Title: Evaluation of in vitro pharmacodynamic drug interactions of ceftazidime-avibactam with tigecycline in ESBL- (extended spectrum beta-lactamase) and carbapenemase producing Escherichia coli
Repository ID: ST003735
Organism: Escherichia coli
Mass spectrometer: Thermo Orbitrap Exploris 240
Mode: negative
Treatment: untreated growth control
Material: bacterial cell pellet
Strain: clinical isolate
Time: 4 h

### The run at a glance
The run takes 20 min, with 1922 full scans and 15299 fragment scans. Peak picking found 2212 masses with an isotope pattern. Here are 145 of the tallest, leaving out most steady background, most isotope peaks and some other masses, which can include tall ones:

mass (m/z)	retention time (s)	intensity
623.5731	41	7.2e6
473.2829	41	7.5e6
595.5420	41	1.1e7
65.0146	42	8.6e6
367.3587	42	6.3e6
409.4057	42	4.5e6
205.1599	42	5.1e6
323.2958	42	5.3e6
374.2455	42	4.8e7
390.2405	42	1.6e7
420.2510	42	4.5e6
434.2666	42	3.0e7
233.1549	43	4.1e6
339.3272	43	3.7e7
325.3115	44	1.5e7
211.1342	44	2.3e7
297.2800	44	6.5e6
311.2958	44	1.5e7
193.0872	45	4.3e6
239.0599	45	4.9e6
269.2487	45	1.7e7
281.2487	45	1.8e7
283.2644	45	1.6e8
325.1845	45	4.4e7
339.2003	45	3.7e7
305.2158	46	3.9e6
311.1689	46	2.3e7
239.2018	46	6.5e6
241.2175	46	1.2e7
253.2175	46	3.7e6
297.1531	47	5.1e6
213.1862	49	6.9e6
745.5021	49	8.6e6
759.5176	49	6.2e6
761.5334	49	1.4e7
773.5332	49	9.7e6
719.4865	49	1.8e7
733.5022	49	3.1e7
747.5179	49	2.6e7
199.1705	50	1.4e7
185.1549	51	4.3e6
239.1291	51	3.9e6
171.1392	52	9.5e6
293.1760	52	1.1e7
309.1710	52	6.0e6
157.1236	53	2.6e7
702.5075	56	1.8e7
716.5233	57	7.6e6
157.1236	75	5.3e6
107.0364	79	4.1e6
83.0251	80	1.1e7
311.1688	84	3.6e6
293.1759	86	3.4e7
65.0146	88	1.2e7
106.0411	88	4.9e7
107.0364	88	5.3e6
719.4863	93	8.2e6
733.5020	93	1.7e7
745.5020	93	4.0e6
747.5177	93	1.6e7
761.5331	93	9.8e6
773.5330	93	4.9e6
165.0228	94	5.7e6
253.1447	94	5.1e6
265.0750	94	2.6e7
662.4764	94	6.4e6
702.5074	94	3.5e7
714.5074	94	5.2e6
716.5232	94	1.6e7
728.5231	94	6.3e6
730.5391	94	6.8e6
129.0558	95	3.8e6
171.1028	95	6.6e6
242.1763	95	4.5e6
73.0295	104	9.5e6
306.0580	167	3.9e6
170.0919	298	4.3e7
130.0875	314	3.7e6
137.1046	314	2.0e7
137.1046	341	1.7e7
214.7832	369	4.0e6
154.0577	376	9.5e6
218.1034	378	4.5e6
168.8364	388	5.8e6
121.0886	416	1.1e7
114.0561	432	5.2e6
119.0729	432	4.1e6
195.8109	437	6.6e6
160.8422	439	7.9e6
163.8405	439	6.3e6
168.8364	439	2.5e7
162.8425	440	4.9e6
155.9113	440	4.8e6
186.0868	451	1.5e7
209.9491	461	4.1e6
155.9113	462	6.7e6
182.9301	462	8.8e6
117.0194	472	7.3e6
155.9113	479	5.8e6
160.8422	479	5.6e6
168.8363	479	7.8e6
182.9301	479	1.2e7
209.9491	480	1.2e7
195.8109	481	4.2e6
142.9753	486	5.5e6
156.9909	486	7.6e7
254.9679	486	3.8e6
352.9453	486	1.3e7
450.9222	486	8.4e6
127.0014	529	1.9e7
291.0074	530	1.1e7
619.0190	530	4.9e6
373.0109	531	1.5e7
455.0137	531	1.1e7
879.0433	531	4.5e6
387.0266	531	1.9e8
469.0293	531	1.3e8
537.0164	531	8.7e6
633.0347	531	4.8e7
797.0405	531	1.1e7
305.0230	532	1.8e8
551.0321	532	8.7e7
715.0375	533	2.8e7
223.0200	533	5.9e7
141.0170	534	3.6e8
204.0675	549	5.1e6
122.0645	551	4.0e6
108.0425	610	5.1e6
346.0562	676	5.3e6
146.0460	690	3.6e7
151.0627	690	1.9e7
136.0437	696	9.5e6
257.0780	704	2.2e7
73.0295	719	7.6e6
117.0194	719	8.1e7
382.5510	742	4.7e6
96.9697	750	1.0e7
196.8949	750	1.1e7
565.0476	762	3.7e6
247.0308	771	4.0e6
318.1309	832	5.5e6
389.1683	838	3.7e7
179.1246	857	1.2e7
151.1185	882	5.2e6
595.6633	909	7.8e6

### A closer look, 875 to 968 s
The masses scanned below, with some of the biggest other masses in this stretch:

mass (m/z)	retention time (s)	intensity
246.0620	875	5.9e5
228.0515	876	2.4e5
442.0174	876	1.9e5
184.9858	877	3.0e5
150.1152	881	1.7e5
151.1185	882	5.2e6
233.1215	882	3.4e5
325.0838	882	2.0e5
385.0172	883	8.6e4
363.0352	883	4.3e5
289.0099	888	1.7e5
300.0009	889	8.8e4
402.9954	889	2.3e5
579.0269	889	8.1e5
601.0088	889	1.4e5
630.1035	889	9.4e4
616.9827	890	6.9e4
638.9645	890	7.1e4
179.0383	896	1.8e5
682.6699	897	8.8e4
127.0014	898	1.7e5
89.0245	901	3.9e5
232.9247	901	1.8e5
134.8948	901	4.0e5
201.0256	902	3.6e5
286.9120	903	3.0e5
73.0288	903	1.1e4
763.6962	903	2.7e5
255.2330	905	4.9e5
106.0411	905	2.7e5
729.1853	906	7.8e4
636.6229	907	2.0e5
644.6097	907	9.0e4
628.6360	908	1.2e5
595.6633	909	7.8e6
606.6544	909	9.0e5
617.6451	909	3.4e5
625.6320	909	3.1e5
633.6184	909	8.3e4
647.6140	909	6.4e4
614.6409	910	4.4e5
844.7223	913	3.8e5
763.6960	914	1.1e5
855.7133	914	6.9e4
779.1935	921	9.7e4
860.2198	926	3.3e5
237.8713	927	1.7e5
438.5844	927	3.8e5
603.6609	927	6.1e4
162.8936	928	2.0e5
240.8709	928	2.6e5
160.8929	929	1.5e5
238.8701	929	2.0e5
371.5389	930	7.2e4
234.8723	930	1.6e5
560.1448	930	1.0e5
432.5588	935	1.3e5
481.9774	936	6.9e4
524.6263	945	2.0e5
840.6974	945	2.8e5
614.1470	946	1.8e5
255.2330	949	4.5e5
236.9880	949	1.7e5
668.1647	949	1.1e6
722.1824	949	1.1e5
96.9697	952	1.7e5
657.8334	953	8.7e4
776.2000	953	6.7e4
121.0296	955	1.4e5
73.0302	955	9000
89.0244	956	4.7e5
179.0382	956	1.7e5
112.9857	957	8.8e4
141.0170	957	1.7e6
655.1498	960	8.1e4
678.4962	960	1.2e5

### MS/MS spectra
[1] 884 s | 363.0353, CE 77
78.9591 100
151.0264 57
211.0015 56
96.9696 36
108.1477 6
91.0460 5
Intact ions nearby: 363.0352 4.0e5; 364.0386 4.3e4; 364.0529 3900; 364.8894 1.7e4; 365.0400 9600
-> The ion is C10H12N4O9P-. Confidence 1.00. Class: Purine nucleotides.
Peaks: 211.0015 = C5H8O7P-; 151.0264 = C5H3N4O2-; 96.9696 = H2O4P-; 78.9591 = O3P-

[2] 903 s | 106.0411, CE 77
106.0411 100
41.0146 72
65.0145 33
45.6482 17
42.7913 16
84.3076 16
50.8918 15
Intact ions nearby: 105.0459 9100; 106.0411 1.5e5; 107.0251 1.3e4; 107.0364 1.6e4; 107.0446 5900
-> Ion C5H4N3-, likely [M-H]- of C5H5N3; structure open. Confidence 0.89.
Peaks: 106.0411 = precursor; 65.0145 = C3HN2- (loss of C2H3N)
Chance of each structure for C5H5N3 [M-H]-: 5-ethynyl-1H-imidazol-2-amine, C#Cc1cnc(N)[nH]1 10%; CC(CC#N)=NC#N (in silico) 4%; not listed 86%

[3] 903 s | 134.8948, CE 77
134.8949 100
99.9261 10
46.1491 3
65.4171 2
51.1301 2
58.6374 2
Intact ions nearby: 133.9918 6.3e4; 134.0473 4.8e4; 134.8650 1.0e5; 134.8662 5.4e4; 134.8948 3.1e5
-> Reads as inorganic or metal-containing ion. This scan alone may not settle the call. Confidence 0.78.

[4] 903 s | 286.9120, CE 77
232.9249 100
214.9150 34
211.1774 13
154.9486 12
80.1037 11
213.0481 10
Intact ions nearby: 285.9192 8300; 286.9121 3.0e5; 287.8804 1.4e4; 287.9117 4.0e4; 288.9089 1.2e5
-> Reads as inorganic or metal-containing ion. This scan alone may not settle the call. Confidence 0.78.

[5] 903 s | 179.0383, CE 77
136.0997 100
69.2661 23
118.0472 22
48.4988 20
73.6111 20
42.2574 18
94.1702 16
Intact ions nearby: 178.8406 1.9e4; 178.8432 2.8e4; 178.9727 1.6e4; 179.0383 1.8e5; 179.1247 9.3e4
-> Ion formula probably C6H11O4S-. This ion alone may not settle the call. Some main peaks are unassigned, so the spectrum may be mixed. The spectrum may be mixed.

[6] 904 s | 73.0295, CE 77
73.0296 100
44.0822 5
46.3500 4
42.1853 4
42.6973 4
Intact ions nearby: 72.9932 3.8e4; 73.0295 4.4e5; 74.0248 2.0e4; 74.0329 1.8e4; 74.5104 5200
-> The ion is C3H5O2-. This scan alone may not settle the call.

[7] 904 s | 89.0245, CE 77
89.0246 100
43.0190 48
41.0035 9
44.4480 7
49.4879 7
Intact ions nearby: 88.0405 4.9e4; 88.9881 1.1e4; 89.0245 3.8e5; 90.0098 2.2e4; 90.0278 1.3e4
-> The ion is C3H5O3-. Confidence 1.00.
Peaks: 89.0246 = precursor; 43.0190 = C2H3O- (loss of CH2O2); 41.0035 = C2HO- (loss of CH4O2)

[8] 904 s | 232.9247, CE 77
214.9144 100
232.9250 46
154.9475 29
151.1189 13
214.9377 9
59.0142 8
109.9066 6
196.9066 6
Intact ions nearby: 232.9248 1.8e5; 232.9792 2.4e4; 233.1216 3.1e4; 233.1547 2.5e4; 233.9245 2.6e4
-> Reads as inorganic or metal-containing ion. Confidence 0.80.

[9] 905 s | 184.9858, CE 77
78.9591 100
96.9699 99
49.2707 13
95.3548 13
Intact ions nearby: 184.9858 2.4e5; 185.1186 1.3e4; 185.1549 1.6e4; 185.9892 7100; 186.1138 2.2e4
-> [M-H]- of C3H7O7P; best candidate, uncertain: 3-phosphoglyceric acid, O=C(O)C(O)COP(=O)(O)O. Confidence 0.59.
Peaks: 96.9699 = H2O4P- (loss of C3H4O3); 78.9591 = O3P-
Chance of each structure for C3H7O7P [M-H]-: 3-phosphoglyceric acid, O=C(O)C(O)COP(=O)(O)O 59%; 2-phosphoglyceric acid, O=C(O)C(CO)OP(=O)(O)O 22%; phosphono 2,3-dihydroxypropanoate, O=C(OP(=O)(O)O)C(O)CO 3%; not listed 16%

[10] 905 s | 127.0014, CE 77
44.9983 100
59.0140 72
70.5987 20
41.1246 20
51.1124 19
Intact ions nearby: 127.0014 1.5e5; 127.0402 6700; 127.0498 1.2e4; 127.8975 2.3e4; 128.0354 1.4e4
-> Likely salt cluster ion: C3H4O4Na-. Confidence 0.97.

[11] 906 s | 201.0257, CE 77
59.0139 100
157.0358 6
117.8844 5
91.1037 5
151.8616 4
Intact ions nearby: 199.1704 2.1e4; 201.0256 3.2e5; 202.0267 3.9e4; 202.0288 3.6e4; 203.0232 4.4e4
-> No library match. Formula candidates: C5H13O4S2-, score 0.11.

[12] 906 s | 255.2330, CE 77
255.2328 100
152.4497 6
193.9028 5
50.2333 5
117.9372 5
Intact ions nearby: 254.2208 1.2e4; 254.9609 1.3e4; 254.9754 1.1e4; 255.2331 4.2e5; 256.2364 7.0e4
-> Ion formula probably C16H31O2-. This scan alone may not settle the call.

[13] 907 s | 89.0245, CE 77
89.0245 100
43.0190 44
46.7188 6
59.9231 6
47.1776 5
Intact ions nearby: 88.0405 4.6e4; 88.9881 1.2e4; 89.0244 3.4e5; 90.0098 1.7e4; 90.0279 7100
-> The ion is C3H5O3-. This scan alone may not settle the call. Confidence 0.98.
Peaks: 89.0245 = precursor; 43.0190 = C2H3O- (loss of CH2O2)

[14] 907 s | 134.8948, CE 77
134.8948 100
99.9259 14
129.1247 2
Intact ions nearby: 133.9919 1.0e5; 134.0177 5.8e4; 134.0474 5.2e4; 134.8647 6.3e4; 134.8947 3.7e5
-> Reads as inorganic or metal-containing ion. This scan alone may not settle the call. Confidence 0.78.

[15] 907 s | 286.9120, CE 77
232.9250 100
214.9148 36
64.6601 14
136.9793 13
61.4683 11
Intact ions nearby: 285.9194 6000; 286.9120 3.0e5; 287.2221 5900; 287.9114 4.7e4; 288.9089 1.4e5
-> Reads as inorganic or metal-containing ion. This scan alone may not settle the call. Confidence 0.78.

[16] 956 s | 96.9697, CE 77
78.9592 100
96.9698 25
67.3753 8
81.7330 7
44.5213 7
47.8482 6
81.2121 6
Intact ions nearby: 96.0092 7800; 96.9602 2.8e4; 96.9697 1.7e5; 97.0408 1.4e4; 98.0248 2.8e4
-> Ion formula probably CH2ClO3-. This scan alone may not settle the call. Confidence 0.88.
Peaks: 96.9698 = precursor; 78.9592 = CClO2- (loss of H2O)

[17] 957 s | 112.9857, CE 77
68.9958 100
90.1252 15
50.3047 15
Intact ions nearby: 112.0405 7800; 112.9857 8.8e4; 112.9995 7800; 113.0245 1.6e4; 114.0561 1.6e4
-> [M-H]- of C2HF3O2; best candidate, uncertain: Trifluoroacetic acid, O=C(O)C(F)(F)F. Confidence 0.54. Class: Carboxylic acids and derivatives. This scan alone may not settle the call.
Peaks: 68.9958 = CF3- (loss of CO2)
Chance of each structure for C2HF3O2 [M-H]-: Trifluoroacetic acid, O=C(O)C(F)(F)F 54%; 2,2-difluoro-2-hydroxyacetyl fluoride, O=C(F)C(O)(F)F 8%; 3,3,4-trifluorodioxetane, FC1OOC1(F)F 4%; not listed 34%

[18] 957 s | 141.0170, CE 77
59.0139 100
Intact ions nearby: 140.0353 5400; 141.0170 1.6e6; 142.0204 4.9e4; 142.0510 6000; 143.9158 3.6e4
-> Ion formula probably C4H6NaO4-. This ion alone may not settle the call. Confidence 0.85.
Peaks: 59.0139 = C2H3O2- (loss of C2H3NaO2)

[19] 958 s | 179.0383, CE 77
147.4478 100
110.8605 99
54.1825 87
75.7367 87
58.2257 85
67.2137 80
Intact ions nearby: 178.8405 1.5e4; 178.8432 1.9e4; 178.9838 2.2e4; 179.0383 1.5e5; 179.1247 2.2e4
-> Ion formula probably C6H11O4S-. This scan alone may not settle the call. Some main peaks are unassigned, so the spectrum may be mixed.

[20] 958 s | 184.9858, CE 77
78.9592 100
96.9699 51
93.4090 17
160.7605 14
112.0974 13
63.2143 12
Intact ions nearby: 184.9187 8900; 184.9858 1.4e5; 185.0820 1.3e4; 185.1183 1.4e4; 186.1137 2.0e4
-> Ion C3H6O7P-, likely [M-H]- of C3H7O7P; structure open. Confidence 0.95.
Peaks: 96.9699 = H2O4P- (loss of C3H4O3); 78.9592 = O3P-
Chance of each structure for C3H7O7P [M-H]-: 3-phosphoglyceric acid, O=C(O)C(O)COP(=O)(O)O 48%; 2-phosphoglyceric acid, O=C(O)C(CO)OP(=O)(O)O 25%; (3-hydroperoxy-2-oxopropyl) dihydrogen phosphate, O=C(COO)COP(=O)(O)O 4%; not listed 23%

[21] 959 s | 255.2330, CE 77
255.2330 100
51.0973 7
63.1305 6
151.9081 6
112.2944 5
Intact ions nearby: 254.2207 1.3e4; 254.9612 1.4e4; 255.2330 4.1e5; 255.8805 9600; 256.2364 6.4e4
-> Ion formula probably C16H31O2-. This scan alone may not settle the call.

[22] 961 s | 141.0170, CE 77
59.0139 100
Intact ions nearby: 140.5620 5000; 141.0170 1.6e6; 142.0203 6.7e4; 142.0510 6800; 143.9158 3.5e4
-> Ion formula probably C4H6NaO4-. This ion alone may not settle the call. Confidence 0.88.
Peaks: 59.0139 = C2H3O2- (loss of C2H3NaO2)

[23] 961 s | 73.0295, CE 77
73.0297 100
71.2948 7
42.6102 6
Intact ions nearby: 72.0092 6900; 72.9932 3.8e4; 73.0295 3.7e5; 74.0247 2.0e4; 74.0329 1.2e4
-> The ion is C3H5O2-. This scan alone may not settle the call.

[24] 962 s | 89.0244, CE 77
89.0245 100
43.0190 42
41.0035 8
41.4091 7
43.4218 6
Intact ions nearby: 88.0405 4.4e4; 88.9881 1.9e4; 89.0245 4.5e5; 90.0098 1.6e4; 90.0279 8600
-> The ion is C3H5O3-. Confidence 1.00.
Peaks: 89.0245 = precursor; 43.0190 = C2H3O- (loss of CH2O2); 41.0035 = C2HO- (loss of CH4O2)

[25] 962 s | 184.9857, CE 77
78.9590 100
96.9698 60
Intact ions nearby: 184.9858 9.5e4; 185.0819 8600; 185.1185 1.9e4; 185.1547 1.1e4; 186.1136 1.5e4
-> [M-H]- of C3H7O7P; best candidate, uncertain: 3-phosphoglyceric acid, O=C(O)C(O)COP(=O)(O)O. Confidence 0.59.
Peaks: 96.9698 = H2O4P- (loss of C3H4O3); 78.9590 = O3P-
Chance of each structure for C3H7O7P [M-H]-: 3-phosphoglyceric acid, O=C(O)C(O)COP(=O)(O)O 59%; 2-phosphoglyceric acid, O=C(O)C(CO)OP(=O)(O)O 22%; phosphono 2,3-dihydroxypropanoate, O=C(OP(=O)(O)O)C(O)CO 3%; not listed 16%

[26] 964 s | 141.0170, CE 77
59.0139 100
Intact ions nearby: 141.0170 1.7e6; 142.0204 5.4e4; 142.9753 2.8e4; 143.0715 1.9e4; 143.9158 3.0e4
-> Ion formula probably C4H6NaO4-. This ion alone may not settle the call. Confidence 0.84.
Peaks: 59.0139 = C2H3O2- (loss of C2H3NaO2)

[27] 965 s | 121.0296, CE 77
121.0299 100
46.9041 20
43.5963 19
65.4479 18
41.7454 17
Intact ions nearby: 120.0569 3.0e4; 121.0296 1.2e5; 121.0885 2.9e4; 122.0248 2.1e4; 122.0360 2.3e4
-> The ion is C7H5O2-. This scan alone may not settle the call.

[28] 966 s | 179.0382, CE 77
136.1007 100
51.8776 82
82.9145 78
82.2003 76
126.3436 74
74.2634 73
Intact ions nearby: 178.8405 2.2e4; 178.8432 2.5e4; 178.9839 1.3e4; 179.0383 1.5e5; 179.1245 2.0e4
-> Ion formula probably C6H11O4S-. This scan alone may not settle the call. Some main peaks are unassigned, so the spectrum may be mixed.

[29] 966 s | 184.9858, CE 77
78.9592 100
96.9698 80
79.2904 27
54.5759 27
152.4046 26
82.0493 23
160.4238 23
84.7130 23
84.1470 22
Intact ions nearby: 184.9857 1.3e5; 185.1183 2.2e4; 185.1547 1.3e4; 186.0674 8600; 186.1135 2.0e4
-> Tentatively 3-phosphoglyceric acid, O=C(O)C(O)COP(=O)(O)O or a related isomer (C3H7O7P, [M-H]-). Confidence 0.52.
Peaks: 96.9698 = H2O4P- (loss of C3H4O3); 78.9592 = O3P-
Chance of each structure for C3H7O7P [M-H]-: 3-phosphoglyceric acid, O=C(O)C(O)COP(=O)(O)O 41%; 2-phosphoglyceric acid, O=C(O)C(CO)OP(=O)(O)O 26%; (3-hydroperoxy-2-oxopropyl) dihydrogen phosphate, O=C(COO)COP(=O)(O)O 6%; not listed 27%

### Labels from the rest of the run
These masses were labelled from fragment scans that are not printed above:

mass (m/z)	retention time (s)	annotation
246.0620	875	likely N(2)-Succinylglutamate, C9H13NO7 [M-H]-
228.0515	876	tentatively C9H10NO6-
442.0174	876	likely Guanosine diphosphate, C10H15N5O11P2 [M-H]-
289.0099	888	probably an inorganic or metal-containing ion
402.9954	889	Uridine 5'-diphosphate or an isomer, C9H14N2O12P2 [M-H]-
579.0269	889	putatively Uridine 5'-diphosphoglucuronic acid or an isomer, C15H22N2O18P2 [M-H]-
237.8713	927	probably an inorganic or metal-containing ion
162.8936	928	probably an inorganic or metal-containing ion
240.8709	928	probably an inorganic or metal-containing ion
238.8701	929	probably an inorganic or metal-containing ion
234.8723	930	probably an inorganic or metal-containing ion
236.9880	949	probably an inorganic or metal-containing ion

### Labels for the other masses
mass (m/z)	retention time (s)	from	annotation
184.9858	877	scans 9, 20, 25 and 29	tentatively 3-phosphoglyceric acid, C3H7O7P [M-H]-
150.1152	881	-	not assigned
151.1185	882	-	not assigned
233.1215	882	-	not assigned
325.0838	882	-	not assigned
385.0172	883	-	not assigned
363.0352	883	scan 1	C10H12N4O9P-
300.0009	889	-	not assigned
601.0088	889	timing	probably [M+Na-2H]- of the molecule that gives 579.0269 (putatively Uridine 5'-diphosphoglucuronic acid or an isomer)
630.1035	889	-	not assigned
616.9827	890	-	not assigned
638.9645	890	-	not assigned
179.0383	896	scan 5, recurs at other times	tentatively C6H11O4S- (the spectrum may be mixed) (perhaps background, or a peak's tail)
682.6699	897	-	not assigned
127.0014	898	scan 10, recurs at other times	probably a salt cluster ion (perhaps background, or a peak's tail)
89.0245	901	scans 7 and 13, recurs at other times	C3H5O3- (perhaps background, or a peak's tail)
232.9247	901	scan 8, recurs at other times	probably an inorganic or metal-containing ion (perhaps background, or a peak's tail)
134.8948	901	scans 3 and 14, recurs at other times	probably an inorganic or metal-containing ion (perhaps background, or a peak's tail)
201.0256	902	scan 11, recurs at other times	not assigned (perhaps background, or a peak's tail)
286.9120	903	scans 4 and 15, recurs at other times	probably an inorganic or metal-containing ion (perhaps background, or a peak's tail)
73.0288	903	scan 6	probably C3H5O2-
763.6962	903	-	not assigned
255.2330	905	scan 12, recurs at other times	tentatively C16H31O2- (perhaps background, or a peak's tail)
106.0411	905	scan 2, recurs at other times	probably C5H5N3 [M-H]- (perhaps background, or a peak's tail)
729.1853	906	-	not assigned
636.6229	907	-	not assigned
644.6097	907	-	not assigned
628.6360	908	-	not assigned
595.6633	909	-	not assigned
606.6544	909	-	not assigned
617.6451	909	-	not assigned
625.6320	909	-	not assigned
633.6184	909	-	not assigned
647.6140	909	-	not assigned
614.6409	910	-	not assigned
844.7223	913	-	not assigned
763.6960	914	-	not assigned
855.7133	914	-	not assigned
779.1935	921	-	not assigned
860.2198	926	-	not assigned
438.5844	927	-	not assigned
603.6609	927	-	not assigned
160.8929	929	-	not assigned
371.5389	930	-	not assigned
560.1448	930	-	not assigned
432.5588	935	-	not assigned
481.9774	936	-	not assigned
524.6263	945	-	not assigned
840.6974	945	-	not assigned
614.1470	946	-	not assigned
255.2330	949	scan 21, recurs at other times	tentatively C16H31O2- (perhaps background, or a peak's tail)
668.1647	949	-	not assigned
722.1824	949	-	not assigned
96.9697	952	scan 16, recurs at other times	tentatively CH2ClO3- (perhaps background, or a peak's tail)
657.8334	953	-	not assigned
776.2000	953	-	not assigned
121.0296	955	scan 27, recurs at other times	probably C7H5O2- (perhaps background, or a peak's tail)
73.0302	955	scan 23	probably C3H5O2-
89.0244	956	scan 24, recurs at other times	C3H5O3- (perhaps background, or a peak's tail)
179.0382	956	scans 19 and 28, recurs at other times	tentatively C6H11O4S- (the spectrum may be mixed) (perhaps background, or a peak's tail)
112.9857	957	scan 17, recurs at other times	tentatively Trifluoroacetic acid, C2HF3O2 [M-H]-, usually a lab contaminant (perhaps background, or a peak's tail)
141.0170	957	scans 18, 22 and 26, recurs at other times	tentatively C4H6NaO4- (perhaps background, or a peak's tail)
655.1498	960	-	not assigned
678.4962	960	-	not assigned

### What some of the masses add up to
- At 889 s, 2 masses probably come from one molecule, putatively Uridine 5'-diphosphoglucuronic acid or an isomer (C15H22N2O18P2): 579.0269 [M-H]- and 601.0088 [M+Na-2H]-.